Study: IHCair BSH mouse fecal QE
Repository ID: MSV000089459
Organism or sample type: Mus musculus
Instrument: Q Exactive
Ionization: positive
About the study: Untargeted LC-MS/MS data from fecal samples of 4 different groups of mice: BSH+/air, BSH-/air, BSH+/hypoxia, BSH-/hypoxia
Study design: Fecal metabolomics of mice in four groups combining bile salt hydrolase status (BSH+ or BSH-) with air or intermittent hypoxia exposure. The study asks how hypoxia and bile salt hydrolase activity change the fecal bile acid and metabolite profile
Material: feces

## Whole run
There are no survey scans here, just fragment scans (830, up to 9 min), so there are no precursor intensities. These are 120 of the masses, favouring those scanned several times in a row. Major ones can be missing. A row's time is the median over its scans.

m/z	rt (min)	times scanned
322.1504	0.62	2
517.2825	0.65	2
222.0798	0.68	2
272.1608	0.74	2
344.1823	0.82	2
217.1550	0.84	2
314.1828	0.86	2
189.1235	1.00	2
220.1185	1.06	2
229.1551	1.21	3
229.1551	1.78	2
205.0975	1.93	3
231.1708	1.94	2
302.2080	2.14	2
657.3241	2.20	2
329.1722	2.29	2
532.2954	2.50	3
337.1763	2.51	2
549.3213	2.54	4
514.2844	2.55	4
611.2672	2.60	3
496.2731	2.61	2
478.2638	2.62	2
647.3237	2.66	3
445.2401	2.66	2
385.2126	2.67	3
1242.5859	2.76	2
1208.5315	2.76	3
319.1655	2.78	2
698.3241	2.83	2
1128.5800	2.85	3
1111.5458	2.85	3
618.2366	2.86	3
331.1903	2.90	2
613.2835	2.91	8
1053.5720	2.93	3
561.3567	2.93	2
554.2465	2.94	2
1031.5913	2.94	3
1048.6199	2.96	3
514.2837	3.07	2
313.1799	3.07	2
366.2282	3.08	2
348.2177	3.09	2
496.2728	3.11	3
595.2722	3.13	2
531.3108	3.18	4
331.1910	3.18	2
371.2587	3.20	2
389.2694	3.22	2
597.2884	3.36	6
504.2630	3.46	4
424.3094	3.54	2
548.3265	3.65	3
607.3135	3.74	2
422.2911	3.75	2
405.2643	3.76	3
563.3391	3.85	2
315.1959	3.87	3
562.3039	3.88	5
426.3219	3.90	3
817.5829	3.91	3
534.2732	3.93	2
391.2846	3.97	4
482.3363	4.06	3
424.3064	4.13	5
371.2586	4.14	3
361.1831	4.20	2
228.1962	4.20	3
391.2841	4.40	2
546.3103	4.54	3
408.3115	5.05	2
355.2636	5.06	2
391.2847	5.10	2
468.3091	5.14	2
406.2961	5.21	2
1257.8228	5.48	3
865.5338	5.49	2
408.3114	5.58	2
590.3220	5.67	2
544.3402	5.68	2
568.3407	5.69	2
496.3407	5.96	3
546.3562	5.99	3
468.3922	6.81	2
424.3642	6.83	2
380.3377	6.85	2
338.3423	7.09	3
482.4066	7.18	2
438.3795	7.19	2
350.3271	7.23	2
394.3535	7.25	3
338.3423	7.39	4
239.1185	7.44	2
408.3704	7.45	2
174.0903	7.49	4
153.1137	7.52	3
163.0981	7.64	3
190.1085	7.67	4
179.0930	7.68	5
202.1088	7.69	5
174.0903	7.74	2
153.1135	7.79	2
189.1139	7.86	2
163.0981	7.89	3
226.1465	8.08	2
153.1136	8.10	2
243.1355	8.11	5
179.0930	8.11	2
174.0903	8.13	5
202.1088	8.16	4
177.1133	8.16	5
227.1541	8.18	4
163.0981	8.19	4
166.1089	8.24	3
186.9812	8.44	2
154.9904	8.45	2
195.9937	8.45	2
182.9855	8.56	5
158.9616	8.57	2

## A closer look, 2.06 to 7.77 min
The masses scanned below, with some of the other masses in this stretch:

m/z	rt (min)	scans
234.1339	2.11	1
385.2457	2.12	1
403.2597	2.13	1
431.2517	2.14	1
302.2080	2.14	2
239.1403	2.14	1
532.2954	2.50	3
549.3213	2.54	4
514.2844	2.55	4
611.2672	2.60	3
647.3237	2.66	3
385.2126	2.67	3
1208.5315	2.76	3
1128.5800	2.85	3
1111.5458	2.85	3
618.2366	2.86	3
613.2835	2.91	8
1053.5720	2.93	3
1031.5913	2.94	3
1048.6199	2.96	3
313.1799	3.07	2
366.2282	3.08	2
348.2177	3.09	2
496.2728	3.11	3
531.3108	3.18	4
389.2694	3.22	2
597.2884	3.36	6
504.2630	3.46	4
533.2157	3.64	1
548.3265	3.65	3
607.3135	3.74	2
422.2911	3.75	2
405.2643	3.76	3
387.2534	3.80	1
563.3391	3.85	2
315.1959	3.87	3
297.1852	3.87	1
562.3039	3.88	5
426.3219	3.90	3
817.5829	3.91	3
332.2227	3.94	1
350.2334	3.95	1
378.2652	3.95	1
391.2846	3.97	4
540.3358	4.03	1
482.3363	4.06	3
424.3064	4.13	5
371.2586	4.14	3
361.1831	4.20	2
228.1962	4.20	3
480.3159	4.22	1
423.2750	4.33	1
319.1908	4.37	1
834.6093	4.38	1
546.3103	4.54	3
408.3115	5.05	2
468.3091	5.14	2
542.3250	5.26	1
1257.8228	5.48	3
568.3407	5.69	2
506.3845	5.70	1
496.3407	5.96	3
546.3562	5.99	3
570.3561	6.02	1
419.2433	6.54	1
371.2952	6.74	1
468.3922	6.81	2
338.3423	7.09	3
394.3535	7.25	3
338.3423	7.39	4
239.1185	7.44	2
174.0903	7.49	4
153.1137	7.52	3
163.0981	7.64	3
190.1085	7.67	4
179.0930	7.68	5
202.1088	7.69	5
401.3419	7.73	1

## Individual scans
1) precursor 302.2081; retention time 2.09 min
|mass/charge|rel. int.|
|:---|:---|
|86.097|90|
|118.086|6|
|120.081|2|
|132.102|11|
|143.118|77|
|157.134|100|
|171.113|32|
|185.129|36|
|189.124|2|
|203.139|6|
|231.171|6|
Ion C14H28N3O4+, likely [M+H]+ of C14H27N3O4; structure open.
Structure candidates for C14H27N3O4 [M+H]+, most likely first:
Ala-Val-Leu, CC(C)CC(NC(=O)C(NC(=O)C(C)N)C(C)C)C(=O)O (0.09)
Ala-Val-Ile, CCC(C)C(NC(=O)C(NC(=O)C(C)N)C(C)C)C(=O)O (0.06)
not listed (0.85)
Assigned peaks:
m/z 231.171 C11H23N2O3+ (C3H5NO lost)
m/z 203.139 C9H19N2O3+ (C5H9NO lost)
m/z 185.129 C9H17N2O2+
m/z 171.113 C8H15N2O2+
m/z 157.134 C8H17N2O+
m/z 143.118 C7H15N2O+
m/z 132.102 C6H14NO2+
m/z 118.086 C5H12NO2+
m/z 86.097 C5H12N+

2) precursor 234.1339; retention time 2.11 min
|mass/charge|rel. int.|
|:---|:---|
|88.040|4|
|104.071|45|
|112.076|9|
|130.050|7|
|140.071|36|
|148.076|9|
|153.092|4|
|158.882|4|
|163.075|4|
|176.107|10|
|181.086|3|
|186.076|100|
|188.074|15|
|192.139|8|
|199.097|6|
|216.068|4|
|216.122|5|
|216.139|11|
Ion C10H20NO5+, likely [M+H]+ of C10H19NO5; structure open. Class: Carboxylic acids and derivatives.
Structure candidates for C10H19NO5 [M+H]+, most likely first:
Hopantenic acid, CC(C)(CO)C(O)C(=O)NCCCC(=O)O (0.26)
Methyl pantothenate, COC(=O)CCNC(=O)C(O)C(C)(C)CO (0.06)
CC(CNC(=O)C(O)C(C)(C)CO)C(=O)O (0.04)
not listed (0.64)
Assigned peaks:
m/z 199.097 C10H15O4+ (H2O + NH3 lost)
m/z 186.076 C8H12NO4+
m/z 163.075 C10H11O2+
m/z 148.076 C9H10NO+
m/z 140.071 C7H10NO2+
m/z 130.050 C5H8NO3+
m/z 112.076 C6H10NO+
m/z 104.071 C4H10NO2+
m/z 88.040 C3H6NO2+

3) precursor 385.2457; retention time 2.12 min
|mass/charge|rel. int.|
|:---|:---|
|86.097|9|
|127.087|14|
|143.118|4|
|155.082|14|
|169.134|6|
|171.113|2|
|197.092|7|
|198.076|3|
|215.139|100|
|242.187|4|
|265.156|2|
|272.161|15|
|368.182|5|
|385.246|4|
Ion C18H33N4O5+, likely [M+H]+ of C18H32N4O5; structure open. Class: Polypeptides.
Structure candidates for C18H32N4O5 [M+H]+, most likely first:
CCC(C)C(N)C(=O)NCC(=O)N1CCCC1C(=O)NC(C(=O)O)C(C)C (in silico) (0.11)
CC(C)CC(N)C(=O)NCC(=O)N1CCCC1C(=O)NC(C(=O)O)C(C)C (in silico) (0.11)
not listed (0.78)
Assigned peaks:
m/z 385.246 C18H33N4O5+ precursor
m/z 272.161 C12H22N3O4+
m/z 242.187 C12H24N3O2+
m/z 215.139 C10H19N2O3+
m/z 197.092 C9H13N2O3+
m/z 169.134 C9H17N2O+
m/z 155.082 C7H11N2O2+
m/z 143.118 C7H15N2O+
m/z 127.087 C6H11N2O+
m/z 86.097 C5H12N+

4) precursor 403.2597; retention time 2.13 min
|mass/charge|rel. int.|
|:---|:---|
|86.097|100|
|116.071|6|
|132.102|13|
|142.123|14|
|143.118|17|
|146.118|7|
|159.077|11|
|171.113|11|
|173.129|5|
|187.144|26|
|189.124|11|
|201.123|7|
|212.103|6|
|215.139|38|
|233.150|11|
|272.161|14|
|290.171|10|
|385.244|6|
Tentative formulas, best first: C23H35N2O4+ 0.62. If right, neutral C23H34N2O4, [M+H]+. Under C23H35N2O4+: assigned product ions: 233.150 C10H21N2O4+, 215.139 C10H19N2O3+, 201.123 C9H17N2O3+, 189.124 C8H17N2O3+, 187.144 C9H19N2O2+, 173.129 C8H17N2O2+, 171.113 C8H15N2O2+, 159.077 C6H11N2O3+, 146.118 C7H16NO2+, 143.118 C7H15N2O+, 142.123 C8H16NO+, 132.102 C6H14NO2+, 116.071 C5H10NO2+, 86.097 C5H12N+. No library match.

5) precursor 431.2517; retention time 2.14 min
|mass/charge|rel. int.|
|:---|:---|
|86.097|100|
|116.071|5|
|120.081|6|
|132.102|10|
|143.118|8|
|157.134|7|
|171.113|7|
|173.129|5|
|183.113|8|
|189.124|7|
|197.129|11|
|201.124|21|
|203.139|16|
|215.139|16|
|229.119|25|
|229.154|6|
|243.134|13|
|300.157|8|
Ion C19H35N4O7+, likely [M+H]+ of C19H34N4O7; structure open.
Assigned peaks:
m/z 300.157 C13H22N3O5+
m/z 243.134 C11H19N2O4+
m/z 229.119 C10H17N2O4+
m/z 215.139 C10H19N2O3+
m/z 203.139 C9H19N2O3+
m/z 201.124 C9H17N2O3+
m/z 197.129 C10H17N2O2+
m/z 189.124 C8H17N2O3+
m/z 183.113 C9H15N2O2+
m/z 173.129 C8H17N2O2+
m/z 171.113 C8H15N2O2+
m/z 157.134 C8H17N2O+
m/z 143.118 C7H15N2O+
m/z 132.102 C6H14NO2+
m/z 120.081 C8H10N+
m/z 116.071 C5H10NO2+
m/z 86.097 C5H12N+

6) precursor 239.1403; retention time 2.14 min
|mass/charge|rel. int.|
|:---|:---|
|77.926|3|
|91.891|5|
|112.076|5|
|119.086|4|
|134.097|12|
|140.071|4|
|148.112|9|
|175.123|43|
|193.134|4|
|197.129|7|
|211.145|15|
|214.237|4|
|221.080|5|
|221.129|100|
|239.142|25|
Ion C12H19N2O3+, likely [M+H]+ of C12H18N2O3; structure open.
Assigned peaks:
m/z 221.129 C12H17N2O2+ (H2O lost)
m/z 211.145 C11H19N2O2+ (CO lost)
m/z 197.129 C10H17N2O2+ (C2H2O lost)
m/z 175.123 C11H15N2+ (CH2O2 + H2O lost)
m/z 148.112 C10H14N+ (C2H5NO3 lost)
m/z 140.071 C7H10NO2+ (C5H9NO lost)
m/z 134.097 C9H12N+
m/z 112.076 C6H10NO+

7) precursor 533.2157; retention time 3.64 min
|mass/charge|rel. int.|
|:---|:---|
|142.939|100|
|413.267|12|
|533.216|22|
Tentative composition C26H42ClO5S2+. A better scan would help confirm this.
Assigned peaks:
m/z 533.216 C26H42ClO5S2+ precursor
m/z 142.939 C2H4ClOS2+

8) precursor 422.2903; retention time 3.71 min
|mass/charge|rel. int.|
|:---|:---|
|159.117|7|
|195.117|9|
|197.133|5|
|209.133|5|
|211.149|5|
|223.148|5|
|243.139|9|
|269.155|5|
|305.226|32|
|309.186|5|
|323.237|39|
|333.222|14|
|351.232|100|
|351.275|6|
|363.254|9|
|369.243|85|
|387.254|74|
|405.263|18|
Tentatively 3a-7,12-diketo-cholanic-acid, CC(CCC(=O)O)C1CCC2C3C(=O)CC4CC(O)CCC4(C)C3CC(=O)C12C or a related isomer (C24H36O5, [M+NH4]+). Class: Steroids and steroid derivatives.
Structure candidates for C24H36O5 [M+NH4]+, most likely first:
3a-7,12-diketo-cholanic-acid, CC(CCC(=O)O)C1CCC2C3C(=O)CC4CC(O)CCC4(C)C3CC(=O)C12C (0.46)
not listed (0.54)
Assigned peaks:
m/z 405.263 C24H37O5+ (NH3 lost)
m/z 387.254 C24H35O4+ (H2O + NH3 lost)
m/z 369.243 C24H33O3+ (2 H2O + NH3 lost)
m/z 363.254 C22H35O4+ (C2H5NO lost)
m/z 351.232 C24H31O2+
m/z 333.222 C24H29O+
m/z 323.237 C23H31O+
m/z 309.186 C21H25O2+
m/z 305.226 C23H29+
m/z 223.148 C17H19+
m/z 211.149 C16H19+
m/z 209.133 C16H17+
m/z 197.133 C15H17+
m/z 195.117 C15H15+
m/z 159.117 C12H15+

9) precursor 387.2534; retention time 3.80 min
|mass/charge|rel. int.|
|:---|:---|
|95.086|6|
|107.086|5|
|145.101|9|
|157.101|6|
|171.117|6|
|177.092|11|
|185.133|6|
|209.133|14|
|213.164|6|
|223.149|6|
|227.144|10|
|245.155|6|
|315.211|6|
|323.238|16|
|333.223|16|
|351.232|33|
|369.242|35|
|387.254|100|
Comes out with scan 8, and together they fit one molecule, C24H36O5, as [M+NH4]+ there and [M+H-H2O]+ here. The ion is then C24H35O4+.
Assigned peaks:
m/z 387.254 C24H35O4+ precursor
m/z 369.242 C24H33O3+ (H2O lost)
m/z 351.232 C24H31O2+ (2 H2O lost)
m/z 333.223 C24H29O+ (3 H2O lost)
m/z 323.238 C23H31O+ (CH2O2 + H2O lost)
m/z 315.211 C24H27+
m/z 245.155 C16H21O2+
m/z 227.144 C16H19O+
m/z 223.149 C17H19+
m/z 213.164 C16H21+
m/z 209.133 C16H17+
m/z 185.133 C14H17+
m/z 171.117 C13H15+
m/z 157.101 C12H13+
m/z 145.101 C11H13+
m/z 107.086 C8H11+
m/z 95.086 C7H11+

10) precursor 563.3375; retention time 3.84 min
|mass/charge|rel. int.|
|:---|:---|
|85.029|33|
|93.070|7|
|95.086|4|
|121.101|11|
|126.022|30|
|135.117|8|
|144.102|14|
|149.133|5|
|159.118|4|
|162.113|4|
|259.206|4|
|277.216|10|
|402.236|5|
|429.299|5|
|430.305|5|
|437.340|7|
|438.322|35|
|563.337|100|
Ion C27H51N2O8S+, likely [M+H]+ of C27H50N2O8S; structure open.
Structure candidates for C27H50N2O8S [M+H]+, most likely first:
C[N+](C)(C)CC(CC(=O)[O-])OC(=O)CCCCCCCC=CCCCCCCCC(=O)NCCS(=O)(=O)O (in silico) (0.19)
not listed (0.81)
Assigned peaks:
m/z 563.337 C27H51N2O8S+ precursor
m/z 438.322 C25H44NO5+
m/z 402.236 C19H34N2O7+•
m/z 277.216 C18H29O2+
m/z 259.206 C18H27O+
m/z 162.113 C7H16NO3+
m/z 159.118 C12H15+
m/z 149.133 C11H17+
m/z 144.102 C7H14NO2+
m/z 135.117 C10H15+
m/z 126.022 C2H8NO3S+
m/z 121.101 C9H13+
m/z 95.086 C7H11+
m/z 93.070 C7H9+
m/z 85.029 C4H5O2+

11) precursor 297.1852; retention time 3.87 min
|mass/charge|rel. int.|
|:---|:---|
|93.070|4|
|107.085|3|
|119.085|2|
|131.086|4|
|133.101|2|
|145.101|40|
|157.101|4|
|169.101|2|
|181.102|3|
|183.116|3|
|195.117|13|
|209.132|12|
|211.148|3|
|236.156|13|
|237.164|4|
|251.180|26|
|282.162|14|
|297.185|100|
Composition C20H25O2+; not identified further. Class: Prenol lipids.
Assigned peaks:
m/z 297.185 C20H25O2+ precursor
m/z 282.162 C19H22O2+•
m/z 251.180 C19H23+ (CH2O2 lost)
m/z 237.164 C18H21+ (C2H4O2 lost)
m/z 236.156 C18H20+•
m/z 211.148 C16H19+ (C4H6O2 lost)
m/z 209.132 C16H17+ (C4H8O2 lost)
m/z 195.117 C15H15+
m/z 183.116 C14H15+
m/z 181.102 C14H13+
m/z 169.101 C13H13+
m/z 157.101 C12H13+
m/z 145.101 C11H13+
m/z 133.101 C10H13+
m/z 131.086 C10H11+
m/z 119.085 C9H11+
m/z 107.085 C8H11+
m/z 93.070 C7H9+

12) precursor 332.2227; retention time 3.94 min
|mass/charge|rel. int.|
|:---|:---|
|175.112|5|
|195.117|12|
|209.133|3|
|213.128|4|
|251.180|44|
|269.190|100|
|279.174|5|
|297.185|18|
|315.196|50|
Composition C20H30NO3+; not identified further.
Assigned peaks:
m/z 315.196 C20H27O3+ (NH3 lost)
m/z 297.185 C20H25O2+ (H2O + NH3 lost)
m/z 279.174 C20H23O+ (2 H2O + NH3 lost)
m/z 269.190 C19H25O+ (CH5NO2 lost)
m/z 251.180 C19H23+
m/z 175.112 C12H15O+

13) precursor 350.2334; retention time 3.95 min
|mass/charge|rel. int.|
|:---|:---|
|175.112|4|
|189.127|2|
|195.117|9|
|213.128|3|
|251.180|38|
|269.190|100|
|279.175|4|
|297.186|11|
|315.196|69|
Composition C20H32NO4+; not identified further.
Assigned peaks:
m/z 315.196 C20H27O3+ (H2O + NH3 lost)
m/z 297.186 C20H25O2+ (2 H2O + NH3 lost)
m/z 279.175 C20H23O+
m/z 269.190 C19H25O+
m/z 251.180 C19H23+

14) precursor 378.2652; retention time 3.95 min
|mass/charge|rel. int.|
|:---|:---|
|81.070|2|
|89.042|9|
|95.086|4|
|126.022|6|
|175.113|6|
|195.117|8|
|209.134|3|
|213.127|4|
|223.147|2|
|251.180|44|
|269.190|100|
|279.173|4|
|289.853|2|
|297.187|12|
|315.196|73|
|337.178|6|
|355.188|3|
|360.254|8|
Composition C22H36NO4+; not identified further. Class: Prenol lipids.
Assigned peaks:
m/z 360.254 C22H34NO3+ (H2O lost)
m/z 315.196 C20H27O3+
m/z 297.187 C20H25O2+
m/z 269.190 C19H25O+
m/z 251.180 C19H23+
m/z 195.117 C15H15+
m/z 175.113 C12H15O+

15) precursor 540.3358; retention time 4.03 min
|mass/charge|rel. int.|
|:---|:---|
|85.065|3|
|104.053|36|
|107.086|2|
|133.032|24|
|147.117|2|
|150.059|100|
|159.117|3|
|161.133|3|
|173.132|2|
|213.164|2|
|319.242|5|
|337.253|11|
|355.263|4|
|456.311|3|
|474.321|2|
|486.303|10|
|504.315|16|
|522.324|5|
Ion C29H50NO6S+, likely [M+H]+ of C29H49NO6S; structure open. Class: Steroids and steroid derivatives.
Assigned peaks:
m/z 522.324 C29H48NO5S+ (H2O lost)
m/z 504.315 C29H46NO4S+ (2 H2O lost)
m/z 486.303 C29H44NO3S+ (3 H2O lost)
m/z 150.059 C5H12NO2S+
m/z 133.032 C5H9O2S+
m/z 104.053 C4H10NS+

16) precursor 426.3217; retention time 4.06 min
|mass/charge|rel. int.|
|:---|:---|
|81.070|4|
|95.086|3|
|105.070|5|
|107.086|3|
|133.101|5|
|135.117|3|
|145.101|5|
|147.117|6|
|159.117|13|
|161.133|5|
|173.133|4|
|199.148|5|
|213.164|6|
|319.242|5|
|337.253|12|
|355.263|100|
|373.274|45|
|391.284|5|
Composition C24H44NO5+; not identified further. Class: Steroids and steroid derivatives.
Assigned peaks:
m/z 391.284 C24H39O4+ (H2O + NH3 lost)
m/z 373.274 C24H37O3+ (2 H2O + NH3 lost)
m/z 355.263 C24H35O2+
m/z 337.253 C24H33O+
m/z 213.164 C16H21+
m/z 199.148 C15H19+
m/z 173.133 C13H17+
m/z 161.133 C12H17+
m/z 159.117 C12H15+
m/z 147.117 C11H15+
m/z 145.101 C11H13+
m/z 133.101 C10H13+
m/z 105.070 C8H9+

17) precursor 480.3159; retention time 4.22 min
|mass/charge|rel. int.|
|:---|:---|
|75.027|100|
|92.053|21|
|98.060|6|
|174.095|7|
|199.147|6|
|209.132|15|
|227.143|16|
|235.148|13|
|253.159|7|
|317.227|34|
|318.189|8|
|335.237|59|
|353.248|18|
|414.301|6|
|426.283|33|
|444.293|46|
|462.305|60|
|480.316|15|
Ion C27H46NO4S+, likely [M+H]+ of C27H45NO4S; structure open. Class: Steroids and steroid derivatives.
Structure candidates for C27H45NO4S [M+H]+, most likely first:
CSCCNC(=O)CCC(C)C1CCC2C3C(O)CC4CC(O)CCC4(C)C3CC(=O)C12C (in silico) (0.14)
not listed (0.86)
Assigned peaks:
m/z 480.316 C27H46NO4S+ precursor
m/z 462.305 C27H44NO3S+ (H2O lost)
m/z 444.293 C27H42NO2S+ (2 H2O lost)
m/z 426.283 C27H40NOS+ (3 H2O lost)
m/z 414.301 C26H40NO3+
m/z 353.248 C24H33O2+
m/z 335.237 C24H31O+
m/z 318.189 C19H28NOS+
m/z 317.227 C24H29+
m/z 253.159 C18H21O+
m/z 235.148 C18H19+
m/z 227.143 C16H19O+
m/z 209.132 C16H17+
m/z 174.095 C8H16NOS+
m/z 98.060 C5H8NO+
m/z 92.053 C3H10NS+
m/z 75.027 C3H7S+

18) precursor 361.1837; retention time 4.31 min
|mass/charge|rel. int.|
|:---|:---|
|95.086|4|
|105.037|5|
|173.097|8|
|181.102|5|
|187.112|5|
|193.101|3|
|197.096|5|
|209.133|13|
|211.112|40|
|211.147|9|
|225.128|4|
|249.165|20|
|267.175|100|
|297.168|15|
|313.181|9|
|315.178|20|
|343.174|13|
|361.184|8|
The ion is best explained as C21H29O3S+.
Assigned peaks:
m/z 361.184 C21H29O3S+ precursor
m/z 343.174 C21H27O2S+ (H2O lost)
m/z 315.178 C20H27OS+ (CH2O2 lost)
m/z 313.181 C20H25O3+ (CH4S lost)
m/z 297.168 C20H25S+ (CH2O2 + H2O lost)
m/z 267.175 C19H23O+ (C2H6O2S lost)
m/z 249.165 C19H21+
m/z 225.128 C16H17O+
m/z 211.112 C15H15O+
m/z 209.133 C16H17+
m/z 197.096 C14H13O+
m/z 187.112 C13H15O+
m/z 181.102 C14H13+
m/z 173.097 C12H13O+
m/z 105.037 C4H9OS+
m/z 95.086 C7H11+

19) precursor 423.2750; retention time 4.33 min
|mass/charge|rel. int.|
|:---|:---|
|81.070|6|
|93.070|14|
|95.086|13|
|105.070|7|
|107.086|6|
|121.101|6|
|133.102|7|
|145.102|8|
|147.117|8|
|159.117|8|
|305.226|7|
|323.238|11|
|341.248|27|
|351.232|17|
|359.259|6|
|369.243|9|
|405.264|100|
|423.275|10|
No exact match. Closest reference: 12-Ketolithocholic acid, CC(CCC(=O)O)C1CCC2C3CCC4CC(O)CCC4(C)C3CC(=O)C12C ([M+H]+ 391.2843), shifted by +31.9898 (+O2). Ion C24H39O6+, neutral C24H38O6. The formula is firmer than the structure.
Assigned peaks:
m/z 423.275 C24H39O6+ precursor
m/z 405.264 C24H37O5+ (H2O lost)
m/z 369.243 C24H33O3+ (3 H2O lost)
m/z 359.259 C23H35O3+ (CH2O2 + H2O lost)
m/z 351.232 C24H31O2+
m/z 341.248 C23H33O2+
m/z 159.117 C12H15+
m/z 147.117 C11H15+
m/z 145.102 C11H13+
m/z 133.102 C10H13+
m/z 121.101 C9H13+
m/z 107.086 C8H11+
m/z 105.070 C8H9+
m/z 95.086 C7H11+
m/z 93.070 C7H9+
m/z 81.070 C6H9+

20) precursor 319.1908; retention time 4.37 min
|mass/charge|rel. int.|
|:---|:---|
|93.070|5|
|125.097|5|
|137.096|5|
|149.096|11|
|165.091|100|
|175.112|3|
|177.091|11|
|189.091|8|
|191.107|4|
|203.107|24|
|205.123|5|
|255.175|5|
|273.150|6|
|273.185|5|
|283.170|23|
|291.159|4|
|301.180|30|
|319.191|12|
Composition C19H27O4+; not identified further.
Assigned peaks:
m/z 319.191 C19H27O4+ precursor
m/z 301.180 C19H25O3+ (H2O lost)
m/z 291.159 C17H23O4+ (C2H4 lost)
m/z 283.170 C19H23O2+ (2 H2O lost)
m/z 273.185 C18H25O2+ (CH2O2 lost)
m/z 273.150 C17H21O3+ (C2H6O lost)
m/z 255.175 C18H23O+ (CH2O2 + H2O lost)
m/z 205.123 C13H17O2+
m/z 203.107 C13H15O2+
m/z 191.107 C12H15O2+
m/z 189.091 C12H13O2+
m/z 177.091 C11H13O2+
m/z 165.091 C10H13O2+
m/z 149.096 C10H13O+
m/z 137.096 C9H13O+
m/z 125.097 C8H13O+
m/z 93.070 C7H9+

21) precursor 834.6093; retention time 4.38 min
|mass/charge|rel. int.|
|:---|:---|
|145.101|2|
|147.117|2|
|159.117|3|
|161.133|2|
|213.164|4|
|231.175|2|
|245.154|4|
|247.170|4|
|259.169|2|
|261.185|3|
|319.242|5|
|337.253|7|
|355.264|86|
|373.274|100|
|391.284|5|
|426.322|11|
Composition C48H84NO10+; not identified further.
Assigned peaks:
m/z 426.322 C24H44NO5+
m/z 391.284 C24H39O4+
m/z 373.274 C24H37O3+
m/z 355.264 C24H35O2+
m/z 337.253 C24H33O+
m/z 319.242 C24H31+
m/z 247.170 C16H23O2+
m/z 213.164 C16H21+

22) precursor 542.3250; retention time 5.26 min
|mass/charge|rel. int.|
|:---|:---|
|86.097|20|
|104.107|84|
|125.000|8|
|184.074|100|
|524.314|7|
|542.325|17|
[M+H]+ of LPC 20:5, C28H48NO7P (rule-based lipid annotation).
Assigned peaks:
m/z 542.325 C28H49NO7P+ precursor
m/z 524.314 C28H47NO6P+ (H2O lost)
m/z 184.074 C5H15NO4P+
m/z 125.000 C2H6O4P+
m/z 104.107 C5H14NO+
m/z 86.097 C5H12N+

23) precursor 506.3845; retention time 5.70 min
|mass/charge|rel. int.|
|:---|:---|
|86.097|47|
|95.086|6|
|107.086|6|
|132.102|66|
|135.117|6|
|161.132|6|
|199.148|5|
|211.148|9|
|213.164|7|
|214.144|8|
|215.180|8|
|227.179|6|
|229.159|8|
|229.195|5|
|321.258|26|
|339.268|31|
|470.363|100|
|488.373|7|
Ion C30H52NO5+, likely [M+H]+ of C30H51NO5; structure open. Class: Steroids and steroid derivatives.
Structure candidates for C30H51NO5 [M+H]+, most likely first:
leucinodeoxycholic acid, CC(C)CC(NC(=O)CCC(C)C1CCC2C3CCC4CC(O)CCC4(C)C3CC(O)C12C)C(=O)O (0.49)
Ile-DCA, CCC(C)C(NC(=O)CCC(C)C1CCC2C3CCC4CC(O)CCC4(C)C3CC(O)C12C)C(=O)O (0.11)
Leucine conjugated chenodeoxycholic acid, CC(C)CC(NC(=O)CCC(C)C1CCC2C3C(O)CC4CC(O)CCC4(C)C3CCC12C)C(=O)O (0.03)
not listed (0.37)
Assigned peaks:
m/z 488.373 C30H50NO4+ (H2O lost)
m/z 470.363 C30H48NO3+ (2 H2O lost)
m/z 229.195 C17H25+
m/z 229.159 C16H21O+
m/z 227.179 C17H23+
m/z 215.180 C16H23+
m/z 214.144 C11H20NO3+
m/z 213.164 C16H21+
m/z 211.148 C16H19+
m/z 199.148 C15H19+
m/z 161.132 C12H17+
m/z 135.117 C10H15+
m/z 132.102 C6H14NO2+
m/z 107.086 C8H11+
m/z 95.086 C7H11+
m/z 86.097 C5H12N+

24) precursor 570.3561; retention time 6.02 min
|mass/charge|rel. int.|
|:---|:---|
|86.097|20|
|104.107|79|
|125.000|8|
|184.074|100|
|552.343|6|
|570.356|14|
Level 3: LPC 22:5 | C30H52NO7P | [M+H]+.
Assigned peaks:
m/z 570.356 C30H53NO7P+ precursor
m/z 184.074 C5H15NO4P+
m/z 125.000 C2H6O4P+
m/z 104.107 C5H14NO+
m/z 86.097 C5H12N+

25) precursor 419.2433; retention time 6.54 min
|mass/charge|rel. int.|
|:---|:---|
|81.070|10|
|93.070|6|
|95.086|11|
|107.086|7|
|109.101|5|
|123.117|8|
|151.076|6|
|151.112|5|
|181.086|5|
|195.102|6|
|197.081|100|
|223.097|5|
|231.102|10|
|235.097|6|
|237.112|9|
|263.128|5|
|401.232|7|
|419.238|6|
Composition C24H35O6+; not identified further. Class: Prenol lipids.
Assigned peaks:
m/z 401.232 C24H33O5+ (H2O lost)
m/z 263.128 C15H19O4+
m/z 237.112 C13H17O4+
m/z 235.097 C13H15O4+
m/z 231.102 C14H15O3+
m/z 223.097 C12H15O4+
m/z 197.081 C10H13O4+
m/z 195.102 C11H15O3+
m/z 181.086 C10H13O3+
m/z 151.112 C10H15O+
m/z 151.076 C9H11O2+
m/z 123.117 C9H15+
m/z 109.101 C8H13+
m/z 107.086 C8H11+
m/z 95.086 C7H11+
m/z 93.070 C7H9+
m/z 81.070 C6H9+

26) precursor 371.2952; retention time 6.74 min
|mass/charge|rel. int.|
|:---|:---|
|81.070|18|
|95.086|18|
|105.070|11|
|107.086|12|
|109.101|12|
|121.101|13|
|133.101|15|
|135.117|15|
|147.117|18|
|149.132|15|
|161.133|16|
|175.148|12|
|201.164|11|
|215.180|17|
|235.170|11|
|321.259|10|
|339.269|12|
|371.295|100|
Composition C25H39O2+; not identified further. Class: Steroids and steroid derivatives.
Assigned peaks:
m/z 371.295 C25H39O2+ precursor
m/z 339.269 C24H35O+ (CH4O lost)
m/z 321.259 C24H33+
m/z 235.170 C15H23O2+
m/z 215.180 C16H23+
m/z 201.164 C15H21+
m/z 175.148 C13H19+
m/z 161.133 C12H17+
m/z 149.132 C11H17+
m/z 147.117 C11H15+
m/z 135.117 C10H15+
m/z 133.101 C10H13+
m/z 121.101 C9H13+
m/z 109.101 C8H13+
m/z 107.086 C8H11+
m/z 105.070 C8H9+
m/z 95.086 C7H11+
m/z 81.070 C6H9+

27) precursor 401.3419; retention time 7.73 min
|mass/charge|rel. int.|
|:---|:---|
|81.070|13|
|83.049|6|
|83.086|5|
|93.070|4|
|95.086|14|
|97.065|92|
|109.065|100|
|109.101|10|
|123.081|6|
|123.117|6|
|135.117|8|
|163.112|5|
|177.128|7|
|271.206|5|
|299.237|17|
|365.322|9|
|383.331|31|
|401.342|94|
Composition C27H45O2+; not identified further. Class: Steroids and steroid derivatives.
Assigned peaks:
m/z 401.342 C27H45O2+ precursor
m/z 383.331 C27H43O+ (H2O lost)
m/z 365.322 C27H41+ (2 H2O lost)
m/z 299.237 C21H31O+
m/z 271.206 C19H27O+
m/z 177.128 C12H17O+
m/z 163.112 C11H15O+
m/z 135.117 C10H15+
m/z 123.117 C9H15+
m/z 123.081 C8H11O+
m/z 109.101 C8H13+
m/z 109.065 C7H9O+
m/z 97.065 C6H9O+
m/z 95.086 C7H11+
m/z 93.070 C7H9+
m/z 83.086 C6H11+
m/z 83.049 C5H7O+
m/z 81.070 C6H9+

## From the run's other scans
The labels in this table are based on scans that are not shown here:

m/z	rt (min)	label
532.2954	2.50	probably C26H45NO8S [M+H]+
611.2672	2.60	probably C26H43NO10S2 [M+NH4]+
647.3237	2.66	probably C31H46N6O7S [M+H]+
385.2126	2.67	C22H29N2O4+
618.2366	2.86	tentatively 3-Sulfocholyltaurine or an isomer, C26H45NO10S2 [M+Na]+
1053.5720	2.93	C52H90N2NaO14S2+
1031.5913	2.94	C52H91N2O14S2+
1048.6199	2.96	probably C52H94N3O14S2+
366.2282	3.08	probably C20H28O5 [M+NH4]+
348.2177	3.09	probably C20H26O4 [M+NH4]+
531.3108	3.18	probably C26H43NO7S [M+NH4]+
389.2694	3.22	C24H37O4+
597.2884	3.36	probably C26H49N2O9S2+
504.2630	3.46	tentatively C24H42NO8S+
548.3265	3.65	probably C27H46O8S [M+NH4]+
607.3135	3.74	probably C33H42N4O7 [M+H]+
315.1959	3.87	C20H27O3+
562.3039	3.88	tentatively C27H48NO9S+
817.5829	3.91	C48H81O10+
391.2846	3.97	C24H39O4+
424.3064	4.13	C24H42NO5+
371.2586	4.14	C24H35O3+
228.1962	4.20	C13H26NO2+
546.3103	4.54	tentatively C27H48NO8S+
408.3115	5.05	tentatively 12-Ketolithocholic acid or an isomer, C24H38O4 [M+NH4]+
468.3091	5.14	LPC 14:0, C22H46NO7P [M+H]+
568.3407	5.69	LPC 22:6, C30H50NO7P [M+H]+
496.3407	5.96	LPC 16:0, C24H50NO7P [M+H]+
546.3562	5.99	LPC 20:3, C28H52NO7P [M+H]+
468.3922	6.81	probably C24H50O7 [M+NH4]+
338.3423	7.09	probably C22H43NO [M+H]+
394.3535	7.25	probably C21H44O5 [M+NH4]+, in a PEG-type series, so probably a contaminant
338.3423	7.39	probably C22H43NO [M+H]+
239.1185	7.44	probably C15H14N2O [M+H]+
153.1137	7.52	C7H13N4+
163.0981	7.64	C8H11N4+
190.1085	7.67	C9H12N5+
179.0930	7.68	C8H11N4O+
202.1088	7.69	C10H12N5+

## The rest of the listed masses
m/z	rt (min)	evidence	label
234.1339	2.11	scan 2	probably C10H19NO5 [M+H]+
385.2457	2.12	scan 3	probably C18H32N4O5 [M+H]+
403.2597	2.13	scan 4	unlabelled
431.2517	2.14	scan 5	probably C19H34N4O7 [M+H]+
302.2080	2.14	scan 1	probably C14H27N3O4 [M+H]+
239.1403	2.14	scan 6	probably C12H18N2O3 [M+H]+
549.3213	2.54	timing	probably [M+NH4]+ of the molecule that gives 532.2954 (C26H45NO8S)
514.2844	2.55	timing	probably [M+H-H2O]+ of the molecule that gives 532.2954 (C26H45NO8S)
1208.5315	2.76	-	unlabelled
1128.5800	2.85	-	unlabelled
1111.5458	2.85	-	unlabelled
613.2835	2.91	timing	probably [M+NH4]+ of the molecule that gives 618.2366 (tentatively 3-Sulfocholyltaurine or an isomer)
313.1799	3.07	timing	probably [M+H-2H2O]+ of the molecule that gives 366.2282 (C20H28O5)
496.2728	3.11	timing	probably [M+H-H2O]+ of the molecule that gives 531.3108 (C26H43NO7S)
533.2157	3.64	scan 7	tentatively C26H42ClO5S2+
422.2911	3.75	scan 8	tentatively 3a-7,12-diketo-cholanic-acid or an isomer, C24H36O5 [M+NH4]+
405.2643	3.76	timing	probably [M+H]+ of the molecule that gives 422.2911 (tentatively 3a-7,12-diketo-cholanic-acid or an isomer)
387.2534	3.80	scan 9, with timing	probably [M+H-H2O]+ of the molecule that gives 422.2911 (tentatively 3a-7,12-diketo-cholanic-acid or an isomer)
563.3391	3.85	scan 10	probably C27H50N2O8S [M+H]+
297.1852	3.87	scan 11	C20H25O2+
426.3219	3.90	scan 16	C24H44NO5+
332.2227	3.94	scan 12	C20H30NO3+
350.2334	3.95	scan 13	C20H32NO4+
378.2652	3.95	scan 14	C22H36NO4+
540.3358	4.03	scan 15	probably C29H49NO6S [M+H]+
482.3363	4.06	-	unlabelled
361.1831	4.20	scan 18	C21H29O3S+
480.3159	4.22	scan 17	probably C27H45NO4S [M+H]+
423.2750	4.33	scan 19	probably C24H38O6 [M+H]+
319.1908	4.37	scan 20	C19H27O4+
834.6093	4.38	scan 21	C48H84NO10+
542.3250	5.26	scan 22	LPC 20:5, C28H48NO7P [M+H]+
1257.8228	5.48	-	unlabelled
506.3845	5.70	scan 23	probably C30H51NO5 [M+H]+
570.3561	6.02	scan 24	LPC 22:5, C30H52NO7P [M+H]+
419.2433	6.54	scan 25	C24H35O6+
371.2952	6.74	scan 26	C25H39O2+
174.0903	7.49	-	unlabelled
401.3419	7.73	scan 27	C27H45O2+

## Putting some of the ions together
- At 2.50 min, 3 masses probably come from one molecule, C26H45NO8S: 532.2954 [M+H]+, 549.3213 [M+NH4]+ and 514.2844 [M+H-H2O]+.
- At 2.86 min, 2 masses probably come from one molecule, tentatively 3-Sulfocholyltaurine or an isomer (C26H45NO10S2): 618.2366 [M+Na]+ and 613.2835 [M+NH4]+.
- At 3.08 min, 2 masses probably come from one molecule, C20H28O5: 366.2282 [M+NH4]+ and 313.1799 [M+H-2H2O]+.
- At 3.18 min, 2 masses probably come from one molecule, C26H43NO7S: 531.3108 [M+NH4]+ and 496.2728 [M+H-H2O]+.
- At 3.75 min, 3 masses probably come from one molecule, tentatively 3a-7,12-diketo-cholanic-acid or an isomer (C24H36O5): 422.2911 [M+NH4]+, 405.2643 [M+H]+ and 387.2534 [M+H-H2O]+.